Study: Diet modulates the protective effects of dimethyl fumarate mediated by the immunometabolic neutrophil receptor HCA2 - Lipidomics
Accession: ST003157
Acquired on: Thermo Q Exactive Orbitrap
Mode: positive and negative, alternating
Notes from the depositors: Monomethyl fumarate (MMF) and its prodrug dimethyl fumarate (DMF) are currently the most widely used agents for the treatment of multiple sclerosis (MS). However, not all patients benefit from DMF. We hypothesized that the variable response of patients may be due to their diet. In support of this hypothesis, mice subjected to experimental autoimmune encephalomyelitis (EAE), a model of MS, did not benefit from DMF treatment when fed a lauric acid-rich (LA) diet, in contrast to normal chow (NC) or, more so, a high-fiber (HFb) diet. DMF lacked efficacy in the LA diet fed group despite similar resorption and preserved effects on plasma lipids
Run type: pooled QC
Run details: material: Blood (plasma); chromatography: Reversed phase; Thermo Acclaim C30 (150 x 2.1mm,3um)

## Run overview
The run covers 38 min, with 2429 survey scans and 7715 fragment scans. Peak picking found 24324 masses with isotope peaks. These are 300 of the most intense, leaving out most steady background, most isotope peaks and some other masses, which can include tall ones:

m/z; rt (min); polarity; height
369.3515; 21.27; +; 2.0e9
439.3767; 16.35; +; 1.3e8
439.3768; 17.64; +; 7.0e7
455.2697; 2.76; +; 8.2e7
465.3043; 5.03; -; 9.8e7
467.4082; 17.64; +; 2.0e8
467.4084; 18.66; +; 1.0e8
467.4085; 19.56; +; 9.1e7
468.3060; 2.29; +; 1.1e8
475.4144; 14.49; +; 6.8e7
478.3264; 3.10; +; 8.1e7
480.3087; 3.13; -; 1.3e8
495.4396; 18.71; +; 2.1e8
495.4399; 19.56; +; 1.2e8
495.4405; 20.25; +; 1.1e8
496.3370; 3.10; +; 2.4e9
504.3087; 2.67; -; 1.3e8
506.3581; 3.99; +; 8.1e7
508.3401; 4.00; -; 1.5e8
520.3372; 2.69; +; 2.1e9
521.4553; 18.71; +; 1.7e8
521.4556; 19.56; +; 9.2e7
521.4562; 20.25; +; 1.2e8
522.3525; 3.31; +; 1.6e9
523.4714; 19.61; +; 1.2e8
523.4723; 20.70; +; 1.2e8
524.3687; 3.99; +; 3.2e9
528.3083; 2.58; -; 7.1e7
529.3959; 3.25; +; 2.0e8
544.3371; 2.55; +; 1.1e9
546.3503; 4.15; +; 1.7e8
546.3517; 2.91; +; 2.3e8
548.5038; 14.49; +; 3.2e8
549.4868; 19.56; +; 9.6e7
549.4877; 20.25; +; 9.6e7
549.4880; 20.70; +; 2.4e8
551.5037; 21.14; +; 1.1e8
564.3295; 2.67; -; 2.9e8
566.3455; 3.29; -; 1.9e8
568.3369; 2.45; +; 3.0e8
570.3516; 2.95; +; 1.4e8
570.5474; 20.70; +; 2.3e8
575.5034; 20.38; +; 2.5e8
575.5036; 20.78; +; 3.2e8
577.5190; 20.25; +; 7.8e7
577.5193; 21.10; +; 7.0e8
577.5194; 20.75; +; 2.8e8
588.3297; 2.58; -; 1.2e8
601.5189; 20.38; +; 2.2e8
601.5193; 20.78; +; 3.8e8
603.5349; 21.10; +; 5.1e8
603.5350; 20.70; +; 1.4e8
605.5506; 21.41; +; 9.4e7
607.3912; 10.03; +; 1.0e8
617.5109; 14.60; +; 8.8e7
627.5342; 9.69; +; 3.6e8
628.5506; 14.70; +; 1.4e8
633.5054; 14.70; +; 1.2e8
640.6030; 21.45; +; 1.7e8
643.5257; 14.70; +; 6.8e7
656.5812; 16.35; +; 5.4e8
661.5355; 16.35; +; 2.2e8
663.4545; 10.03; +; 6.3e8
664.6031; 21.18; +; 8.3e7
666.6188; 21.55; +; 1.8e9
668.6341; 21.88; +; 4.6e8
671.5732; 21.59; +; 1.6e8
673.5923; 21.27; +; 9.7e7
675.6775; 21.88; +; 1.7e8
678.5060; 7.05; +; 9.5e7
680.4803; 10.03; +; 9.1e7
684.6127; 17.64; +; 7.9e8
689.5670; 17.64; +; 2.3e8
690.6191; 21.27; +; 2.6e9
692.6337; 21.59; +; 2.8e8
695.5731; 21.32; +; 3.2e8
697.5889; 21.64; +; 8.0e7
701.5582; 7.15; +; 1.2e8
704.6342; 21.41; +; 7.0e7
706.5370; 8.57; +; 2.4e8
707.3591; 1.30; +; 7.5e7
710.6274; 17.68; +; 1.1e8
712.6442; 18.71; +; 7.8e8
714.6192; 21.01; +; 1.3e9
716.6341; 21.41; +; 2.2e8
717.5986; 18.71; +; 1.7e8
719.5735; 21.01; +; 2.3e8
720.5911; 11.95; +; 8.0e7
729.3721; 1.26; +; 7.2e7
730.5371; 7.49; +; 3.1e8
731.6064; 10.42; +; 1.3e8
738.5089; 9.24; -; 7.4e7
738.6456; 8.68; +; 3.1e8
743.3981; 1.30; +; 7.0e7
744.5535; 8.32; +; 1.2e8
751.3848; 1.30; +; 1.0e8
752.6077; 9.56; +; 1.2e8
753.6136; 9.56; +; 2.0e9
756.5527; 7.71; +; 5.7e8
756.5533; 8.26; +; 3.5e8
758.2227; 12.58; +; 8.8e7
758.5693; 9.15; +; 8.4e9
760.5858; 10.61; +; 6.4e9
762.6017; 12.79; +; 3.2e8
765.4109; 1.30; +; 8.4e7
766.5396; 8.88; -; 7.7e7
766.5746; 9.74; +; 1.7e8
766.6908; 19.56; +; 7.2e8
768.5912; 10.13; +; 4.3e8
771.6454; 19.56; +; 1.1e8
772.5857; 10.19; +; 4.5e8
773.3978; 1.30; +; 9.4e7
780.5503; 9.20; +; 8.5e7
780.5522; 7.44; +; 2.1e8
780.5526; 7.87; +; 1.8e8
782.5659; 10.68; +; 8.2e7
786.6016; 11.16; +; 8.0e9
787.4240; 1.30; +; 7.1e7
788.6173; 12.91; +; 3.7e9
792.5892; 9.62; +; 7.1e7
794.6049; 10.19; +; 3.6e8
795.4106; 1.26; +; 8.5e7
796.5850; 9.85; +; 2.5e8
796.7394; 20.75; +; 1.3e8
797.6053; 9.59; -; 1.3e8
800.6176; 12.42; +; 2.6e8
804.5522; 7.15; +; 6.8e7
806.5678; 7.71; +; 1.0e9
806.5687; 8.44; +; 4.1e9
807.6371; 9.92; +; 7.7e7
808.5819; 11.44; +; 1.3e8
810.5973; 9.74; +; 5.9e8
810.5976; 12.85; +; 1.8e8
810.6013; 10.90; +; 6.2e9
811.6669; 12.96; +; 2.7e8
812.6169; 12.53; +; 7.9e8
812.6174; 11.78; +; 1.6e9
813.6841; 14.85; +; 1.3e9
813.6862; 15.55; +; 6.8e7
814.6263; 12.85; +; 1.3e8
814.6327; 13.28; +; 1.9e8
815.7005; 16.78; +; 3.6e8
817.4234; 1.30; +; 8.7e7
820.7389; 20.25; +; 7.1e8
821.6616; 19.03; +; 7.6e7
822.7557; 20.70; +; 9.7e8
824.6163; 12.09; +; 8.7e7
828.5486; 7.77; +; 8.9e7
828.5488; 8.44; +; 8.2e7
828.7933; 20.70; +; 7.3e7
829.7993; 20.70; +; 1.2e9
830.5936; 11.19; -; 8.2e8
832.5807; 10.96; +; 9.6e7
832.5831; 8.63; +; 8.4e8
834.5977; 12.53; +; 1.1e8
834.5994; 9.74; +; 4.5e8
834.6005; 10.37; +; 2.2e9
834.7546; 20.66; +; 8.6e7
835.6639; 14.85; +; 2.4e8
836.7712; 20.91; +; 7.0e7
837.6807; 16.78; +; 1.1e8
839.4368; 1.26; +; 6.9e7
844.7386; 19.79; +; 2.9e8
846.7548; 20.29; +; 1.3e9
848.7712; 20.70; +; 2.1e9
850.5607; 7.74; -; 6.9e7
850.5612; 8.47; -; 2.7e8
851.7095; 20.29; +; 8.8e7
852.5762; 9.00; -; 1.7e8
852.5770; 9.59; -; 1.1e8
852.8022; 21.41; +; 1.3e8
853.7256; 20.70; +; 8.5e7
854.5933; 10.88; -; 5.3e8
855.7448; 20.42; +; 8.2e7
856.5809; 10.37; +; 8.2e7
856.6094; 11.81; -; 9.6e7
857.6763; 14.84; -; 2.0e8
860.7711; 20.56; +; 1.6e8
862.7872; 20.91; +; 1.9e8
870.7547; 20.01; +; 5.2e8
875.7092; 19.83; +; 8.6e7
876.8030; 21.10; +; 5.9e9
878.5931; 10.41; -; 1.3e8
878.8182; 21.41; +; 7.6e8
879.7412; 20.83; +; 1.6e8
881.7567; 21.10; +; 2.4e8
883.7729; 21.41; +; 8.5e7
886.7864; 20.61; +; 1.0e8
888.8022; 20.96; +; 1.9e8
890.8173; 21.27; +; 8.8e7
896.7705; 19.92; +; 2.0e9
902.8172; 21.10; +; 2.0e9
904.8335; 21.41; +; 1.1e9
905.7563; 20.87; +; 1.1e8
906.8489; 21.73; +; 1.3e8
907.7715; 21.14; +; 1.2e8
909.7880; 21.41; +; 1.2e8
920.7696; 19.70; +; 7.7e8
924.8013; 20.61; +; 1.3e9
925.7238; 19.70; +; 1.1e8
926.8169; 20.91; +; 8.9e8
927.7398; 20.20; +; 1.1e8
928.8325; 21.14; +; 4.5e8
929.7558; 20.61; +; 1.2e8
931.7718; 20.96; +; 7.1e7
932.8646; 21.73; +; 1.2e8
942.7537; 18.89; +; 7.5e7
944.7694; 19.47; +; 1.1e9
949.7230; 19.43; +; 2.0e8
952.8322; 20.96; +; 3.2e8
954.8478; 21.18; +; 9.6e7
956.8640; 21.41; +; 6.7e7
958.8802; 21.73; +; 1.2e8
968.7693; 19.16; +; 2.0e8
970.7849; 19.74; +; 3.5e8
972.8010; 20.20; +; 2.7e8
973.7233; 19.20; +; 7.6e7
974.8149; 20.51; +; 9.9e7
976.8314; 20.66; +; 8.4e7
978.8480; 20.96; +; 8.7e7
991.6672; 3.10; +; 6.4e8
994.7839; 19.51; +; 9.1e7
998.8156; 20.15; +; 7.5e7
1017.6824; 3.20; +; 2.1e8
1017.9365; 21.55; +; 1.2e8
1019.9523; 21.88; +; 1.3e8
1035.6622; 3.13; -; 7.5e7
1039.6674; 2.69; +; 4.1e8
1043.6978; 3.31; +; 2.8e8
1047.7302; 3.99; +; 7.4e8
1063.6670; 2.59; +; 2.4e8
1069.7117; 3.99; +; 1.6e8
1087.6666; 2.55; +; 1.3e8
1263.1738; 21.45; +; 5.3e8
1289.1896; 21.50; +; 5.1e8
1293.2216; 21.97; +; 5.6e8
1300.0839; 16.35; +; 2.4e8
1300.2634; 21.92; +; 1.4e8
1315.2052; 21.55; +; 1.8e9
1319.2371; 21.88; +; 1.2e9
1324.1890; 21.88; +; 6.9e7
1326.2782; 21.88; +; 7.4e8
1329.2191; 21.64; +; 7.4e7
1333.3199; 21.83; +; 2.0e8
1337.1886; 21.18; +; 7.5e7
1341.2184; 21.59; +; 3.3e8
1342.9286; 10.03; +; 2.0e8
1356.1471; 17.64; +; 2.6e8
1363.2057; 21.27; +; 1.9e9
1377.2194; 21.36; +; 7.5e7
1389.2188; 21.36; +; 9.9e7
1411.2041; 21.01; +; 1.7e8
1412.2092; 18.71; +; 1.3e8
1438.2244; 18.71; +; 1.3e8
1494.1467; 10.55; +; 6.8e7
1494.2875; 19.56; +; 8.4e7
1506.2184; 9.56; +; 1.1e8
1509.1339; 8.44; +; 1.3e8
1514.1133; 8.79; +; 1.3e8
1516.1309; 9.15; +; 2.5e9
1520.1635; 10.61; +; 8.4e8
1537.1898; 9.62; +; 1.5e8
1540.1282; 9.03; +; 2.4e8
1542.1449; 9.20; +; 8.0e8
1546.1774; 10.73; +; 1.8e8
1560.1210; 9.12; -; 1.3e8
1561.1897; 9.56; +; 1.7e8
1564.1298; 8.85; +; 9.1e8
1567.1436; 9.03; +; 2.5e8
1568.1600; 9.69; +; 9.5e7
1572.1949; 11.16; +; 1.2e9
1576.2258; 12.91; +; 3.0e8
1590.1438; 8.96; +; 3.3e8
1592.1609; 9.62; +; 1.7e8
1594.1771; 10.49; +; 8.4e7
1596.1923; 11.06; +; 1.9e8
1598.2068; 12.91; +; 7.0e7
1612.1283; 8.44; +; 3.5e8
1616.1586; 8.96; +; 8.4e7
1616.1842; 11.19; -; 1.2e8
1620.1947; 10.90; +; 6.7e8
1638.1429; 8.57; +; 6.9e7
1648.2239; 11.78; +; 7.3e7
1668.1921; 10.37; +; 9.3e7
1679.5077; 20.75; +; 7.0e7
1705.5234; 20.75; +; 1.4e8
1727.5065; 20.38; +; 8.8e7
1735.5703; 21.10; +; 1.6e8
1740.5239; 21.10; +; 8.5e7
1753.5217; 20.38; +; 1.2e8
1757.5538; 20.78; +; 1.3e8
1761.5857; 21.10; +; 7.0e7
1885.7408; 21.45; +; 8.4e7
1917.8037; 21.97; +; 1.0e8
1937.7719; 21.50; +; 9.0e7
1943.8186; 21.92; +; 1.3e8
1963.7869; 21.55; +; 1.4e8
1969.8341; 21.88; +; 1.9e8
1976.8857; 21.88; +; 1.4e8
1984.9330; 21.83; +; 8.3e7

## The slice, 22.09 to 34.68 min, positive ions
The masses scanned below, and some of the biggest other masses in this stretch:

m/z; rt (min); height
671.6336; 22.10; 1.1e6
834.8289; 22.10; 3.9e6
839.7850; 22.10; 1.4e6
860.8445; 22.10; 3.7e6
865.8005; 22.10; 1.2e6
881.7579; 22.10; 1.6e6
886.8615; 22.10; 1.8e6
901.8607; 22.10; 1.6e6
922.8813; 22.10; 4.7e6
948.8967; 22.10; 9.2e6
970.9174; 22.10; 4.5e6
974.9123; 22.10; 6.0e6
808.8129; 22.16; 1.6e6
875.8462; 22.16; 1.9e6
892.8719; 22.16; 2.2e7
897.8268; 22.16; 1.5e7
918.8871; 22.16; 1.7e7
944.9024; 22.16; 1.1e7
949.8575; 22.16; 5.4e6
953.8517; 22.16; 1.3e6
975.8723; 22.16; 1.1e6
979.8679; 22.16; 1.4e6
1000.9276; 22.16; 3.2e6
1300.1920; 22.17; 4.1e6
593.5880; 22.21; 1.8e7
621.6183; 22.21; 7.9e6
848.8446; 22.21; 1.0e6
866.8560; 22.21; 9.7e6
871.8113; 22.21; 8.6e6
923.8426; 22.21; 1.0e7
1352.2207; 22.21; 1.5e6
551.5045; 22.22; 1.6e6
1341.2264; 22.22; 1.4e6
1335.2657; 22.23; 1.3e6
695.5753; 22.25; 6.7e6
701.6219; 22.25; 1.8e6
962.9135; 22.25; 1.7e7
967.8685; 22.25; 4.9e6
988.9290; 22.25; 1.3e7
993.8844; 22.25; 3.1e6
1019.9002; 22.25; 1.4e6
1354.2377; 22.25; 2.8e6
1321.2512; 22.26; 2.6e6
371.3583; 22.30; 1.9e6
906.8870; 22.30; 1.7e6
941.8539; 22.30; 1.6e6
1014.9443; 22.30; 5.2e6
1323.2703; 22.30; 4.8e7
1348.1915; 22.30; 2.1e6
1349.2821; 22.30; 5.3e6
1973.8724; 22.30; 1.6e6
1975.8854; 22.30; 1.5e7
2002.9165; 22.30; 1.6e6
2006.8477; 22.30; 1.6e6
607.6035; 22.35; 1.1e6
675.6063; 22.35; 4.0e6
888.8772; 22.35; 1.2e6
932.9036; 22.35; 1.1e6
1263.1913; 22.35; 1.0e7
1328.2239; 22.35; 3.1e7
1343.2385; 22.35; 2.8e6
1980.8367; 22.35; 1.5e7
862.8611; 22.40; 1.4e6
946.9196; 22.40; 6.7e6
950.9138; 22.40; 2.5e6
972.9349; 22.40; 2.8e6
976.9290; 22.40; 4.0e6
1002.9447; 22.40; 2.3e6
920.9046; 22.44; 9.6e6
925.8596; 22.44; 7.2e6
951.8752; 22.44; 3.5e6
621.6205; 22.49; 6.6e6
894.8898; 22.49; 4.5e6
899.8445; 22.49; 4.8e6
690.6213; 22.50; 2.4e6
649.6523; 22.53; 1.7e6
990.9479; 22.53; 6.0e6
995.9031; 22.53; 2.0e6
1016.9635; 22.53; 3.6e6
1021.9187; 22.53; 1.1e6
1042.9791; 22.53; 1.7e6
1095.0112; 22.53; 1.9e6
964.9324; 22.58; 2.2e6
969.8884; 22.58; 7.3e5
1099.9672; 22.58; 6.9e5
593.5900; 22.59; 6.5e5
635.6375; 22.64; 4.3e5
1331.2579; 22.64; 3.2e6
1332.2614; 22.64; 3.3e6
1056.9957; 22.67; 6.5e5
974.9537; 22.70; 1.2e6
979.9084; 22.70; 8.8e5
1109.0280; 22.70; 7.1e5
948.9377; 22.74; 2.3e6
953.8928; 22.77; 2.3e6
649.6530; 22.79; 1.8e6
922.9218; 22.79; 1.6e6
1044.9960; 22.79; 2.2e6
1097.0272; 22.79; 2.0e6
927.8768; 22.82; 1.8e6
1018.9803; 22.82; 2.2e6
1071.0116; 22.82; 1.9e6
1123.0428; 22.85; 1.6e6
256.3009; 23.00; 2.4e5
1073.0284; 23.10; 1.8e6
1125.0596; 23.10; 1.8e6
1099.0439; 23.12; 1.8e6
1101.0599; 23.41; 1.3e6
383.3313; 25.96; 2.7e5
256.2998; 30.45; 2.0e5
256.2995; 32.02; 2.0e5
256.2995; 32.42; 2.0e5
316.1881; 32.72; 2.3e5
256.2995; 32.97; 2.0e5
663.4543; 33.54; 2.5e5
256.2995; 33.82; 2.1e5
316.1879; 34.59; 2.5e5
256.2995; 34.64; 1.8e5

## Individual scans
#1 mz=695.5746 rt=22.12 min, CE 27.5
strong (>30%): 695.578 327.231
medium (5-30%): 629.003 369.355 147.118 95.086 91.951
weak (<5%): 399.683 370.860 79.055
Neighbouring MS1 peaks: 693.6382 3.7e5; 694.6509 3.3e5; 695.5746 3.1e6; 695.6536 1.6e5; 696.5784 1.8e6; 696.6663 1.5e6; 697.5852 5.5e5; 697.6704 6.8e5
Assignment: Probably CE 20:4, C47H76O2, as [M+Na]+.

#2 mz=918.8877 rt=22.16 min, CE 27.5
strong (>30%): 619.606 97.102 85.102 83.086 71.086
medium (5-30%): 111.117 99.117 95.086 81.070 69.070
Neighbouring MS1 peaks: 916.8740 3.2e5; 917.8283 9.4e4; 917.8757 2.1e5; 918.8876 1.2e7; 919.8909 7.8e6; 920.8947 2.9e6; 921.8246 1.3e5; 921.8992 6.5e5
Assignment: Ion formula probably C59H116NO5+.

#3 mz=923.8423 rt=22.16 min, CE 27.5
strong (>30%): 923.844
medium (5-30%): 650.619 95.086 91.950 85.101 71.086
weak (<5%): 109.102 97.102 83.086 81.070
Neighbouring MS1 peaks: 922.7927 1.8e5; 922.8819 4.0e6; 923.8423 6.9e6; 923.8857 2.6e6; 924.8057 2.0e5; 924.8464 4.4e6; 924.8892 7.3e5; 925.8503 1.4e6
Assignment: Comes out with scan 2, and the two masses fit one molecule, C59H112O5, as [M+NH4]+ there and [M+Na]+ here. That would make the ion C59H112NaO5+.

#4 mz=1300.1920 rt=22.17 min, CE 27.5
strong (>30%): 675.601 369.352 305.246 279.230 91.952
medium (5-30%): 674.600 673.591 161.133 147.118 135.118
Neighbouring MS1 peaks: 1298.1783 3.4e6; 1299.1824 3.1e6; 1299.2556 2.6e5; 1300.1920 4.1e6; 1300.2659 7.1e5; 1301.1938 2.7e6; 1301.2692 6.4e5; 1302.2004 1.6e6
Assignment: [2M+Na]+ of C44H78O2: CCCCCCCCCCCCCCCCC(=O)OC1CCC2(C)C(=CCC3C2CCC2(C)C(C(C)CCCC(C)C)CCC32)C1, or an isomer much like it. Another ion of the same compound would help confirm this.

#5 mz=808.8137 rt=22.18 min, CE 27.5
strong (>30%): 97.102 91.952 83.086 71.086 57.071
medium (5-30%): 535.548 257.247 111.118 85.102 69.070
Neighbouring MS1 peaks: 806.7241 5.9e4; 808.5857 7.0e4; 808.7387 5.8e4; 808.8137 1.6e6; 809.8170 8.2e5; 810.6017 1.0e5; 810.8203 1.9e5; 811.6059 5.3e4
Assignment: C52H106NO4+; most likely C52H102O4 as [M+NH4]+. No structure assigned. This scan alone may not settle the call.
Ranked candidates for C52H102O4 [M+NH4]+:
  0.20 2-hexadecanoyloxyicosyl hexadecanoate, CCCCCCCCCCCCCCCCCCC(COC(=O)CCCCCCCCCCCCCCC)OC(=O)CCCCCCCCCCCCCCC
  0.04 CCCCCCCCC(CCCCCC)C(=O)OCCCCCCCCCC(C)CCCCCCCCCOC(=O)C(CCCCCC)CCCCCCCC
  0.76 other

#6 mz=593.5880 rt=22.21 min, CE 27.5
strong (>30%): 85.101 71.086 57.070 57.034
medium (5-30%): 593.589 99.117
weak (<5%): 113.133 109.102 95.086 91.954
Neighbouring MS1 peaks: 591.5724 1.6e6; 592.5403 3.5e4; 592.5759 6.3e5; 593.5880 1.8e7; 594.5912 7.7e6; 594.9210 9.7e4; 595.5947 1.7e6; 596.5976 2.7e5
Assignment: Low-mass fragments fit 99.117 C7H15+, 85.101 C6H13+, 71.086 C5H11+, 57.070 C4H9+, 57.034 C3H5O+. Formula candidates: C39H77O3+, score 0.83. Top candidate: [M+H]+ of C39H76O3.

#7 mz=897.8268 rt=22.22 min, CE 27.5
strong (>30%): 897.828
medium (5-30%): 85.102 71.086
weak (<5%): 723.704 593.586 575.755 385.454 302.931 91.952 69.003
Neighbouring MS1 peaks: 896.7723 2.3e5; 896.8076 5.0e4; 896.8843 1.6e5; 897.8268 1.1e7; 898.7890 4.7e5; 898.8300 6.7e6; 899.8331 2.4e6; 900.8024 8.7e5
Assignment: Ion formula probably C57H110NaO5+.

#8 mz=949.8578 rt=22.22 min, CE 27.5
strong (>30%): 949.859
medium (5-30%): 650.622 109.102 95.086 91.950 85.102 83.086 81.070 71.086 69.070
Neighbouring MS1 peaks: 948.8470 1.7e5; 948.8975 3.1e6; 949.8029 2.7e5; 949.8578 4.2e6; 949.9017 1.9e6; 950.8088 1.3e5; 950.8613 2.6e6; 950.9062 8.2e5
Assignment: Ion formula probably C61H114NaO5+. Another ion of the same compound would help confirm this.

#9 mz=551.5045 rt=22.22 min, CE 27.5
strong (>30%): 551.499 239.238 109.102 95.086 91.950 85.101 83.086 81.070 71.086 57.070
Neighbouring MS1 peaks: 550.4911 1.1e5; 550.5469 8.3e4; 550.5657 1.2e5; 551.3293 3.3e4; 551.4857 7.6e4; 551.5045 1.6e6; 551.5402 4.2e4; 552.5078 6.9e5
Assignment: Ion formula probably C35H67O4+.

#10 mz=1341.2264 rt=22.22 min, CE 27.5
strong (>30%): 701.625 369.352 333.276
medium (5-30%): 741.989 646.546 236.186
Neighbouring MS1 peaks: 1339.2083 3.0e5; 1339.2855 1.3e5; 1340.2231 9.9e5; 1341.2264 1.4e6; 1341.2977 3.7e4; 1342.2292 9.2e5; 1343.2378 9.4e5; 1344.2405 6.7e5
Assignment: Ion formula probably C90H159NNaO4+. Another ion of the same compound would help confirm this.

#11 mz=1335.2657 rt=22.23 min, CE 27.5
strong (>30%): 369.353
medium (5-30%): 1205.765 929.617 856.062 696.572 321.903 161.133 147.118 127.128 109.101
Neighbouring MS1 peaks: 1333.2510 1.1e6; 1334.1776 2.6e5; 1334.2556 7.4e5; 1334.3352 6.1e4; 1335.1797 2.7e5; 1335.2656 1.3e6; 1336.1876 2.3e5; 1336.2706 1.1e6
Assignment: Low-mass fragments fit 161.133 C12H17+, 147.118 C11H15+, 109.101 C8H13+.

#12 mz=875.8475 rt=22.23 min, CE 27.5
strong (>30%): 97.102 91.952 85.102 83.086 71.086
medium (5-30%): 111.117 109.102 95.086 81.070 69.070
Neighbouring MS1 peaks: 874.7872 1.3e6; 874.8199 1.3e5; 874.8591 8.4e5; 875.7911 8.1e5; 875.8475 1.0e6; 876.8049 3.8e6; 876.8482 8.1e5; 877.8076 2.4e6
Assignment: Elutes with scan 7, and the two masses fit one molecule, C57H110O5, as [M+Na]+ there and [M+H]+ here. So this ion is probably C57H111O5+.

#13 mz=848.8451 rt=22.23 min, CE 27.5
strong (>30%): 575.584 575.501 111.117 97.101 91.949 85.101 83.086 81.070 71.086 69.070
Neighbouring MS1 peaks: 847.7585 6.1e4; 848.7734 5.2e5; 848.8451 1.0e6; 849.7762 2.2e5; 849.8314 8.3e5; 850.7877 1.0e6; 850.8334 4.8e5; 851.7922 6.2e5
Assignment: Ion formula probably C55H110NO4+. Another ion of the same compound would help confirm this.

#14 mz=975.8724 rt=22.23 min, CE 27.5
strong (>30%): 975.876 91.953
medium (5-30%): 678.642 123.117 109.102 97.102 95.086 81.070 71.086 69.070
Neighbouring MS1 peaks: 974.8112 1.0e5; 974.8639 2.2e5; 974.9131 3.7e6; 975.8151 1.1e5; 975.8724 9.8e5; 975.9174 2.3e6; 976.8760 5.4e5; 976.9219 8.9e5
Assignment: Ion formula probably C63H116NaO5+. Another ion of the same compound would help confirm this. The spectrum may be mixed.

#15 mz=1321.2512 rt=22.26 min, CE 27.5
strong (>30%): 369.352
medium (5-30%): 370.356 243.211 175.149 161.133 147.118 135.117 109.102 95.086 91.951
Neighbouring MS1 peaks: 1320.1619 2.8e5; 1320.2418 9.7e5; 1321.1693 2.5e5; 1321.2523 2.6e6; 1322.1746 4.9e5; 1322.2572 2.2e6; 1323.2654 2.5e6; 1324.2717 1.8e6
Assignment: Low-mass fragments fit 161.133 C12H17+, 147.118 C11H15+, 135.117 C10H15+, 109.102 C8H13+, 95.086 C7H11+.

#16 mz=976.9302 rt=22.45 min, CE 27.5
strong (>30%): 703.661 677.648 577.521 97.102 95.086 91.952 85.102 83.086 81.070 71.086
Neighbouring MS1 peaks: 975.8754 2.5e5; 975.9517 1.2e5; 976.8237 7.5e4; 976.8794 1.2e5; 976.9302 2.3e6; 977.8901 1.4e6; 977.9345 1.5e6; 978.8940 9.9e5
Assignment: Composition C62H122NO6+; not identified further. Class: Glycerolipids.

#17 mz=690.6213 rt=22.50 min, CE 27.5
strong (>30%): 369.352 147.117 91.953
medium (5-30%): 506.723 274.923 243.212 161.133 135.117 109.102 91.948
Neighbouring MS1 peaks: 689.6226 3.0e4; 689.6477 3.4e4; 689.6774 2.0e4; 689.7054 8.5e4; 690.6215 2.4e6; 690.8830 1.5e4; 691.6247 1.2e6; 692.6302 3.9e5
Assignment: Fragments are those of a cholesteryl ester. Mass fits CE 20:4, C47H76O2, as [M+NH4]+. Double-bond position and branching are not determined.

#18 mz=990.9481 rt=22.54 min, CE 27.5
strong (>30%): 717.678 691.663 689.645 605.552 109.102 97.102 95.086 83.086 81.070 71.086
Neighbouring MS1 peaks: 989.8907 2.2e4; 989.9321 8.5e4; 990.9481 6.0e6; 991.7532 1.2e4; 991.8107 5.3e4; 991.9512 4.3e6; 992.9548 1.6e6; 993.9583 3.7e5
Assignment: Assigned ions: 717.678 C47H89O4+, 691.663 C45H87O4+, 95.086 C7H11+. triacylglycerol; TG 60:1; C63H120O6; [M+NH4]+. Sum composition; the individual chains are not resolved.

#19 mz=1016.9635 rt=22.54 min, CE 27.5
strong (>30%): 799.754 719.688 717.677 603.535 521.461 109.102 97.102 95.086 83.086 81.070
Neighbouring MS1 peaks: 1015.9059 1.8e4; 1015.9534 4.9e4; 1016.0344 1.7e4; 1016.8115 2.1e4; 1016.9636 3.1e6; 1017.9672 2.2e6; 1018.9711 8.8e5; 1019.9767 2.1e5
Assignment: Peaks explained: 717.677 C47H89O4+, 603.535 C39H71O4+, 109.102 C8H13+, 95.086 C7H11+, 83.086 C6H11+, 81.070 C6H9+. Lipid: TG 62:2 (C65H122O6, [M+NH4]+). Sum composition; the individual chains are not resolved.

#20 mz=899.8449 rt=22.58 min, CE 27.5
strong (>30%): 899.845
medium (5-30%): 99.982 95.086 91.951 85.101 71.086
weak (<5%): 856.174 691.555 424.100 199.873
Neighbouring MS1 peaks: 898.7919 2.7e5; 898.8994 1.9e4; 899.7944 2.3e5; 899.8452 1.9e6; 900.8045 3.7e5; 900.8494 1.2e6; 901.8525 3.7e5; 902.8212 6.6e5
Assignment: Low-mass fragments fit 95.086 C7H11+, 85.101 C6H13+, 71.086 C5H11+.

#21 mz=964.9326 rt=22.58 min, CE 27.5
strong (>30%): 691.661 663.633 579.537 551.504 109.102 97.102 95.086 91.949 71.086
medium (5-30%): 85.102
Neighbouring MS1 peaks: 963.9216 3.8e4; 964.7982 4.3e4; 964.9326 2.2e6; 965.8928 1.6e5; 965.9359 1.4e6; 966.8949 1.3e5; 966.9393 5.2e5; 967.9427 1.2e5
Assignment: Ion formula probably C61H122NO6+.

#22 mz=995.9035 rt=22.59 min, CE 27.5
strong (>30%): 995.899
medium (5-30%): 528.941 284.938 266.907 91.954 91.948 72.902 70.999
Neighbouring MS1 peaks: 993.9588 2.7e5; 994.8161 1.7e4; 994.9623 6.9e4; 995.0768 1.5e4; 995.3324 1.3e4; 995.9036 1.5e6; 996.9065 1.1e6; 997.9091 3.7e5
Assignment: Appears at about the same time as scan 18, and together they fit one molecule, C63H120O6, as [M+NH4]+ there and [M+Na]+ here. The ion is then C63H120NaO6+.

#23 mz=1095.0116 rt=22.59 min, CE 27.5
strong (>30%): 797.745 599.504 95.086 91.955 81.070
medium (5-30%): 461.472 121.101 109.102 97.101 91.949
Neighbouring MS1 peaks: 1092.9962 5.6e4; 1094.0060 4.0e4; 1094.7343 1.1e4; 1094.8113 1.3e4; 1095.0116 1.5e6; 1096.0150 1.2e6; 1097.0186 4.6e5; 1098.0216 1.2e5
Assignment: Ion formula probably C71H132NO6+.

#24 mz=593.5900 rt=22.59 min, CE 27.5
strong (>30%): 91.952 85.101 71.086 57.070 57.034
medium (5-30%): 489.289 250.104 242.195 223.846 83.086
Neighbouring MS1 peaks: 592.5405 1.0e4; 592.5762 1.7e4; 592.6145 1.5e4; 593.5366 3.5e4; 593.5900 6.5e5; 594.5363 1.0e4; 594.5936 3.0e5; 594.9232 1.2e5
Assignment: Low-mass fragments fit 85.101 C6H13+, 83.086 C6H11+, 71.086 C5H11+, 57.070 C4H9+, 57.034 C3H5O+. Formula candidates: C39H77O3+, score 0.28.

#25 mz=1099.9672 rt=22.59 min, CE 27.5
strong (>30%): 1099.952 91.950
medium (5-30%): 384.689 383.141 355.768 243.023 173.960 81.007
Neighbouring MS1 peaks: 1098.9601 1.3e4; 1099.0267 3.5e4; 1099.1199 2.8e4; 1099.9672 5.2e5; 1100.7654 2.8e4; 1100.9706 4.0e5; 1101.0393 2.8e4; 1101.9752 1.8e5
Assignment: Ion formula probably C71H128NaO6+. Another ion of the same compound would help confirm this. Much of the strong signal is not assigned to this ion.

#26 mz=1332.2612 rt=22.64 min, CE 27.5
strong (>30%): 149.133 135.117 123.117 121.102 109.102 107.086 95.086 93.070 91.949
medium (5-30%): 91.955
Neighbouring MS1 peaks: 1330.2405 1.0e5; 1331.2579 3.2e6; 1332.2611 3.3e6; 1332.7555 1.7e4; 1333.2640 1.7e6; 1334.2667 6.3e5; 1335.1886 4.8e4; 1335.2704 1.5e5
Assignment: Low-mass fragments fit 123.117 C9H15+, 121.102 C9H13+, 109.102 C8H13+, 107.086 C8H11+, 95.086 C7H11+.

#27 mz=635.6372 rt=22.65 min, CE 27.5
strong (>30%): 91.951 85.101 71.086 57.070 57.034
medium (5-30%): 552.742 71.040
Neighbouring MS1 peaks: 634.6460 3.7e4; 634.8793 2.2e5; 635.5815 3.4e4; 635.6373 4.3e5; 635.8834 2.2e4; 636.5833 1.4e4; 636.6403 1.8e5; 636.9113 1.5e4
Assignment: Low-mass fragments fit 85.101 C6H13+, 71.086 C5H11+, 57.070 C4H9+, 57.034 C3H5O+.

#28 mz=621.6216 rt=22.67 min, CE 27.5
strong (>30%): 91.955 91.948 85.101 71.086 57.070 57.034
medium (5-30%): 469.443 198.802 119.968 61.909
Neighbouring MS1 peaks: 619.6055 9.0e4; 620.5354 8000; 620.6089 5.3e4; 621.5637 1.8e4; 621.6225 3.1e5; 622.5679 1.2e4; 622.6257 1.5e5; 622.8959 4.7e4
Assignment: Low-mass fragments fit 85.101 C6H13+, 71.086 C5H11+, 57.070 C4H9+, 57.034 C3H5O+.

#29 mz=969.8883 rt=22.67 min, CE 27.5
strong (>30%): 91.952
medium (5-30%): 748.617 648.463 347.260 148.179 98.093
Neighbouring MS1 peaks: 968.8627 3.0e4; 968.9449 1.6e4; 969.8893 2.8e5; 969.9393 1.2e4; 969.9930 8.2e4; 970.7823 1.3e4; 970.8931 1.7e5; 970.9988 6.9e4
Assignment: Ion formula probably C61H118NaO6+. Another ion of the same compound would help confirm this. Much of the strong signal is not assigned to this ion.

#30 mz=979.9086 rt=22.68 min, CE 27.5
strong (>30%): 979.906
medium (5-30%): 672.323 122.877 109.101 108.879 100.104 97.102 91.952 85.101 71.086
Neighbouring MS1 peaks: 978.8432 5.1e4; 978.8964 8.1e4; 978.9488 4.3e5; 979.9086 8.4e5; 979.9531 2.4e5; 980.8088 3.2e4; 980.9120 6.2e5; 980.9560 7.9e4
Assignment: Low-mass fragments fit 109.101 C8H13+, 97.102 C7H13+, 85.101 C6H13+, 71.086 C5H11+.

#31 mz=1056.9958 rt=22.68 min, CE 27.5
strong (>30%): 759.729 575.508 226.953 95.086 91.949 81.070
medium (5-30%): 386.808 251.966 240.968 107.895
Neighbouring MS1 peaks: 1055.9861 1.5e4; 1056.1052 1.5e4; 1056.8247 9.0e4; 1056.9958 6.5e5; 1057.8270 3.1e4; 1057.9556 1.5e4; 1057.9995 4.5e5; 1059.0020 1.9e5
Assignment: Low-mass fragments fit 95.086 C7H11+, 81.070 C6H9+.

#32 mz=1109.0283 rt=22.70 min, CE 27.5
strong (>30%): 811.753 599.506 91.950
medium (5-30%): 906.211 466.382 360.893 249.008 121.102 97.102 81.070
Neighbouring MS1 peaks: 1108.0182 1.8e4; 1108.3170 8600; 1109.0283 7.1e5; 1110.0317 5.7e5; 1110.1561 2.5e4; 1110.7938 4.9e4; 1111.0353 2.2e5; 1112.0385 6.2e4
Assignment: Low-mass fragments fit 121.102 C9H13+, 97.102 C7H13+, 81.070 C6H9+.

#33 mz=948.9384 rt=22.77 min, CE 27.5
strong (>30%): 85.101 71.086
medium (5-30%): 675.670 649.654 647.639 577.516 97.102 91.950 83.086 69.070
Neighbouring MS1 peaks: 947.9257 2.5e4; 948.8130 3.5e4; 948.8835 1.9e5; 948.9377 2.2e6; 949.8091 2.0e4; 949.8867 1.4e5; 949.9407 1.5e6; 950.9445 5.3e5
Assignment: Peaks explained: 675.670 C45H87O3+, 97.102 C7H13+, 85.101 C6H13+, 71.086 C5H11+. Ion formula probably C61H122NO5+.

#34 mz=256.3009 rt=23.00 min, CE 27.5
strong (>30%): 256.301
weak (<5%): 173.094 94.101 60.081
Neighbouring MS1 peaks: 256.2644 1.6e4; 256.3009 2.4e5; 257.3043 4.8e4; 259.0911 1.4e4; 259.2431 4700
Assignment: Composition C17H38N+; not identified further. Class: Organonitrogen compounds.
Ranked candidates for C17H38N [M]+:
  0.41 Trimethyltetradecylammonium, CCCCCCCCCCCCCC[N+](C)(C)C
  0.59 other

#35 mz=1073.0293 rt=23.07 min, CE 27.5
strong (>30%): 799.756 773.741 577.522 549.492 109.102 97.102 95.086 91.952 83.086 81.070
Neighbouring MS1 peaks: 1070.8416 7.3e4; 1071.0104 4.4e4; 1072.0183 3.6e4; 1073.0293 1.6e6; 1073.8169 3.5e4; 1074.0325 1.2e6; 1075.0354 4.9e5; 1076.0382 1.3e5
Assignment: C69H134NO6+; most likely C69H130O6 as [M+NH4]+. No structure assigned. Class: Glycerolipids.

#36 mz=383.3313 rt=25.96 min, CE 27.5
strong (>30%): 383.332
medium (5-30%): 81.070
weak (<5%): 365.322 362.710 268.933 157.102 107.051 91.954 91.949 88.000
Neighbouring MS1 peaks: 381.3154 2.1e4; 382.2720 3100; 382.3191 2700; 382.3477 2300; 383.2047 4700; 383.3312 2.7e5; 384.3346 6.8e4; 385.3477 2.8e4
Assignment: Composition C27H43O+; not identified further. Class: Steroids and steroid derivatives.
Ranked candidates:
  0.33 7-Oxocholesterol, CC(C)CCCC(C)C1CCC2C3C(=O)C=C4CC(O)CCC4(C)C3CCC12C as [M+H-H2O]+
  0.12 CC(C)CCCC(C)C1CCC2C3=CC=C4CC(O)CCC4(C)C3=CCC21C as [M+H]+
  0.05 CC(C)CCCC(C)C1CCC2C3C(C=O)=C4C=CCCC4(C)C3CCC12C as [M+H]+
  0.03 CC(C)CCCC(C)C1CCC2C3CC(=O)C4=CC=CCC4(C)C3CCC12C as [M+H]+
  0.47 other

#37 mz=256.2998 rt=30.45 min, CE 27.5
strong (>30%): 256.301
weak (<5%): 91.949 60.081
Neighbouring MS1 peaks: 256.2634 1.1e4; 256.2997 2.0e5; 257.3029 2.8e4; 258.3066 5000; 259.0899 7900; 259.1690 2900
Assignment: [M]+ of C17H38N: Trimethyltetradecylammonium, CCCCCCCCCCCCCC[N+](C)(C)C, or an isomer much like it. Class: Organonitrogen compounds.

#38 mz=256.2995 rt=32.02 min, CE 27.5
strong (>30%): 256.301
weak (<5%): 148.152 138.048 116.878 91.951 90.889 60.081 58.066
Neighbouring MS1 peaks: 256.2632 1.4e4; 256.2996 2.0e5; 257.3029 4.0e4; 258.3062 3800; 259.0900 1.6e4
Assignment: Composition C17H38N+; not identified further.

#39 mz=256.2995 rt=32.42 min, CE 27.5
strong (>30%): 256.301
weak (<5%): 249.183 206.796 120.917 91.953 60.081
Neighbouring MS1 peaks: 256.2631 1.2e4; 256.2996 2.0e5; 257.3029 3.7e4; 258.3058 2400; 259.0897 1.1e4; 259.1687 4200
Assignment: Composition C17H38N+; not identified further.

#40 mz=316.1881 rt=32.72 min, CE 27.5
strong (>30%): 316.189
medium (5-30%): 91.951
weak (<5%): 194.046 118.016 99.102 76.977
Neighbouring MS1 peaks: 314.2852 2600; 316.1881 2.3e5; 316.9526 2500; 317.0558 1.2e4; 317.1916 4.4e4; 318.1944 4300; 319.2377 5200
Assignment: Ion formula probably C17H27NNaO3+. This scan alone may not settle the call.

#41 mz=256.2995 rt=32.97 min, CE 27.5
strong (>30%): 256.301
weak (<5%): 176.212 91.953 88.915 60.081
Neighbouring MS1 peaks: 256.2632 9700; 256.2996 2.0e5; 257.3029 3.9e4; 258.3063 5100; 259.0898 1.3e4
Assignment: Composition C17H38N+; not identified further.

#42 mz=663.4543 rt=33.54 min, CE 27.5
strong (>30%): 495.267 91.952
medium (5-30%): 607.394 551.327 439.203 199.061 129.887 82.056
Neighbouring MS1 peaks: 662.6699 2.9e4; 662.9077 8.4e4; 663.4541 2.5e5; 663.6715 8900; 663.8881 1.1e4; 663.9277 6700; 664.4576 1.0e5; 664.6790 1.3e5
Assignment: Precursor loses C4H8 to 607.394. Likely Tris(2,4-di-tert-butylphenyl)phosphate, CC(C)(C)c1ccc(OP(=O)(Oc2ccc(C(C)(C)C)cc2C(C)(C)C)Oc2ccc(C(C)(C)C)cc2C(C)(C)C)c(C(C)(C)C)c1 or a close isomer (C42H63O4P, [M+H]+).
Ranked candidates for C42H63O4P [M+H]+:
  0.38 Tris(2,4-di-tert-butylphenyl)phosphate, CC(C)(C)c1ccc(OP(=O)(Oc2ccc(C(C)(C)C)cc2C(C)(C)C)Oc2ccc(C(C)(C)C)cc2C(C)(C)C)c(C(C)(C)C)c1
  0.04 tris(3,5-ditert-butylphenyl) phosphate, CC(C)(C)c1cc(OP(=O)(Oc2cc(C(C)(C)C)cc(C(C)(C)C)c2)Oc2cc(C(C)(C)C)cc(C(C)(C)C)c2)cc(C(C)(C)C)c1
  0.58 other

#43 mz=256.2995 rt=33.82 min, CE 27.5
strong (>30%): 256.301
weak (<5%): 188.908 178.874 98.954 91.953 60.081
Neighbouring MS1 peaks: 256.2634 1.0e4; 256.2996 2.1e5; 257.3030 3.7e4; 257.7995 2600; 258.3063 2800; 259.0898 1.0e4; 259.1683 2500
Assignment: Composition C17H38N+; not identified further.

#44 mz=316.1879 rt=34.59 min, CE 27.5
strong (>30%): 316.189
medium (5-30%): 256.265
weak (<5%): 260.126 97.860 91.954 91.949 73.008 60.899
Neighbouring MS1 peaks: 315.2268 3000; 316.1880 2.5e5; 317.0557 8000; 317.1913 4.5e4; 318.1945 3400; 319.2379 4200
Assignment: Precursor loses C4H8 to 260.126. Ion formula probably C17H27NNaO3+. This scan alone may not settle the call.

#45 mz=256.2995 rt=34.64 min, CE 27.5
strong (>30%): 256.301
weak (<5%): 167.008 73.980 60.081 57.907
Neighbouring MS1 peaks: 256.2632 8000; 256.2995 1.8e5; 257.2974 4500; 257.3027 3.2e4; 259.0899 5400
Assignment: Composition C17H38N+; not identified further.

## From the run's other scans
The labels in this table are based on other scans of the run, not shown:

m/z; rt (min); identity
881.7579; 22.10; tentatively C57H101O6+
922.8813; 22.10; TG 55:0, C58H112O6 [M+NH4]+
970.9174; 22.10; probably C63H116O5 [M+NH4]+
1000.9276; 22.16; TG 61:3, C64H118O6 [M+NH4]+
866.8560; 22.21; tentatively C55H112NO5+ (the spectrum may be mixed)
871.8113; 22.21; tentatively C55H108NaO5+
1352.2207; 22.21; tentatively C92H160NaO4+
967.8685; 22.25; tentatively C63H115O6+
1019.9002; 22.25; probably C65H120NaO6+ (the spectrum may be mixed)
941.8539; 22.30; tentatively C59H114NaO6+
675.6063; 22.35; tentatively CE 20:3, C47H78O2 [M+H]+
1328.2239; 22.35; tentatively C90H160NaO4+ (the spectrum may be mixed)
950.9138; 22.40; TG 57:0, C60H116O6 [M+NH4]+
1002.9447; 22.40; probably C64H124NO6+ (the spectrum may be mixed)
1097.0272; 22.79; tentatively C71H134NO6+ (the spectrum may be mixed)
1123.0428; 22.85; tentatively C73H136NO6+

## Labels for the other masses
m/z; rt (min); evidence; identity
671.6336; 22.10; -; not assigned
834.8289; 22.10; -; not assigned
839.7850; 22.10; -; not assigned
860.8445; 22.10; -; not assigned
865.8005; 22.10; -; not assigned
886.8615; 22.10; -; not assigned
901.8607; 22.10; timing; probably [M+H]+ of the molecule that gives 918.8871 (tentatively C59H112O5)
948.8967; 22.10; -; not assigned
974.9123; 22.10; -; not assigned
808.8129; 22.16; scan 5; probably C52H102O4 [M+NH4]+
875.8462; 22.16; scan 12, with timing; probably [M+H]+ of the molecule that gives 897.8268 (tentatively C57H110O5)
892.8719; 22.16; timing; probably [M+NH4]+ of the molecule that gives 897.8268 (tentatively C57H110O5)
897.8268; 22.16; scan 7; tentatively C57H110NaO5+, which with 875.8462, 892.8719 and 593.5880 fits [M+Na]+ of C57H110O5
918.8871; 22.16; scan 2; tentatively C59H116NO5+, which with 901.8607 and 923.8426 fits [M+NH4]+ of C59H112O5
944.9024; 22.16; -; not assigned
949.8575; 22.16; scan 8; tentatively C61H114NaO5+
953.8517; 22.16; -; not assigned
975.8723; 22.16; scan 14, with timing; probably [M+Na]+ of the molecule that gives 970.9174 (C63H116O5)
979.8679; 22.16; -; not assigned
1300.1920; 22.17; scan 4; likely CCCCCCCCCCCCCCCCC(=O)OC1CCC2(C)C(=CCC3C2CCC2(C)C(C(C)CCCC(C)C)CCC32)C1 or an isomer, C44H78O2 [2M+Na]+, often an added standard
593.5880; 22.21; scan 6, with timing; probably an in-source fragment of the molecule that gives 897.8268 (tentatively C57H110O5)
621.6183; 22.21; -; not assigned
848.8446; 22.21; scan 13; tentatively C55H110NO4+
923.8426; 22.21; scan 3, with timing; probably [M+Na]+ of the molecule that gives 918.8871 (tentatively C59H112O5)
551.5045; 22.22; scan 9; tentatively C35H67O4+
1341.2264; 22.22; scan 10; tentatively C90H159NNaO4+
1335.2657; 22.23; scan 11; not assigned
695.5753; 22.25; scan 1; likely CE 20:4, C47H76O2 [M+Na]+
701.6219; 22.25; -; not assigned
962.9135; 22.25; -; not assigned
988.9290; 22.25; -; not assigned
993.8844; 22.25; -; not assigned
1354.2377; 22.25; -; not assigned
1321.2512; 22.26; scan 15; not assigned
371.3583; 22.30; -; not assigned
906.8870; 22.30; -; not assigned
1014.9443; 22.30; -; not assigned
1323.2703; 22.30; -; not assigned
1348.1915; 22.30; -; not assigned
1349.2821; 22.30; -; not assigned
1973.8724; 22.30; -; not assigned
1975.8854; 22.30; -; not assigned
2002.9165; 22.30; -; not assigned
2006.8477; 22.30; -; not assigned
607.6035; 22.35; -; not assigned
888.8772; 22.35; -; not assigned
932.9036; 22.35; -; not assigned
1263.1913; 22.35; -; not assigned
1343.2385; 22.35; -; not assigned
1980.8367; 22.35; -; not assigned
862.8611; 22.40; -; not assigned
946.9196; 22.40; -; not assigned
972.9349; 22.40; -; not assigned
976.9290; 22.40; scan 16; C62H122NO6+
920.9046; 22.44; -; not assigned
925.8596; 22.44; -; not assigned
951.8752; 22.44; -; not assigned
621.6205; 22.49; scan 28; not assigned
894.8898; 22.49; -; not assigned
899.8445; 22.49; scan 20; not assigned
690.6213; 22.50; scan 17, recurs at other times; CE 20:4, C47H76O2 [M+NH4]+ (perhaps background, or a peak's tail)
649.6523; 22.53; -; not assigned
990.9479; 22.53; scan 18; TG 60:1, C63H120O6 [M+NH4]+
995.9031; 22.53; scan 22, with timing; probably [M+Na]+ of the molecule that gives 990.9479 (TG 60:1)
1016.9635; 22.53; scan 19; TG 62:2, C65H122O6 [M+NH4]+
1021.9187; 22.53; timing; probably [M+Na]+ of the molecule that gives 1016.9635 (TG 62:2)
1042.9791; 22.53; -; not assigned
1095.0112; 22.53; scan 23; tentatively C71H132NO6+
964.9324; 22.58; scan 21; tentatively C61H122NO6+
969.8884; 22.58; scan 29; tentatively C61H118NaO6+ (the spectrum may be mixed)
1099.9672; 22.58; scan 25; tentatively C71H128NaO6+ (the spectrum may be mixed)
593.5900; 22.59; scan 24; not assigned
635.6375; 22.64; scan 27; not assigned
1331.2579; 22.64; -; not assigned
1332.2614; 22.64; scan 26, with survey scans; probably an isotope peak of 1331.2579
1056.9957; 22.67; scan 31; not assigned
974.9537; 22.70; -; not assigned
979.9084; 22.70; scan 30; not assigned
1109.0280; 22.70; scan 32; not assigned
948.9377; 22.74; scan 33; tentatively C61H122NO5+
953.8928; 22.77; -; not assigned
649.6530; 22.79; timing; probably an in-source fragment of the molecule that gives 948.9377 (tentatively C61H122NO5+)
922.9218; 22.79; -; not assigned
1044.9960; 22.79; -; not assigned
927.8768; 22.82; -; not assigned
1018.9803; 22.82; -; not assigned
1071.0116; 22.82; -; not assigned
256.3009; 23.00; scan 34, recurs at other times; C17H38N+ (perhaps background, or a peak's tail)
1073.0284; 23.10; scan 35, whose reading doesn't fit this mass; not assigned
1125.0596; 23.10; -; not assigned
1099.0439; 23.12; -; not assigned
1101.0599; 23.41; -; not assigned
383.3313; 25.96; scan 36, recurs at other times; C27H43O+ (perhaps background, or a peak's tail)
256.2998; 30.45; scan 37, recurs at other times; Trimethyltetradecylammonium or an isomer, C17H38N [M]+, usually a lab contaminant (perhaps background, or a peak's tail)
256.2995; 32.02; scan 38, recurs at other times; probably C17H38N+ (perhaps background, or a peak's tail)
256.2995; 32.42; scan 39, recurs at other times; probably C17H38N+ (perhaps background, or a peak's tail)
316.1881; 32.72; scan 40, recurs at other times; tentatively C17H27NNaO3+ (perhaps background, or a peak's tail)
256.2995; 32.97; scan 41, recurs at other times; probably C17H38N+ (perhaps background, or a peak's tail)
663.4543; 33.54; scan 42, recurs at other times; likely Tris(2,4-di-tert-butylphenyl)phosphate or an isomer, C42H63O4P [M+H]+, usually a lab contaminant (perhaps background, or a peak's tail)
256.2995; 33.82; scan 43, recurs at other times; probably C17H38N+ (perhaps background, or a peak's tail)
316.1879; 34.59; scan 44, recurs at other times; tentatively C17H27NNaO3+ (perhaps background, or a peak's tail)
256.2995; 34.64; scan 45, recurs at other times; probably C17H38N+ (perhaps background, or a peak's tail)

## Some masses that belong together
- At 22.10 min, 2 masses probably come from one molecule, C63H116O5: 970.9174 [M+NH4]+ and 975.8723 [M+Na]+.
- At 22.16 min, 3 masses probably come from one molecule, C59H112O5: 918.8871 [M+NH4]+, 901.8607 [M+H]+ and 923.8426 [M+Na]+.
- At 22.16 min, 4 masses probably come from one molecule, C57H110O5: 897.8268 [M+Na]+, 875.8462 [M+H]+, 892.8719 [M+NH4]+ and 593.5880 fragment.
- At 22.53 min, 2 masses probably come from one molecule, TG 60:1 (C63H120O6): 990.9479 [M+NH4]+ and 995.9031 [M+Na]+.
- At 22.53 min, 2 masses probably come from one molecule, TG 62:2 (C65H122O6): 1016.9635 [M+NH4]+ and 1021.9187 [M+Na]+.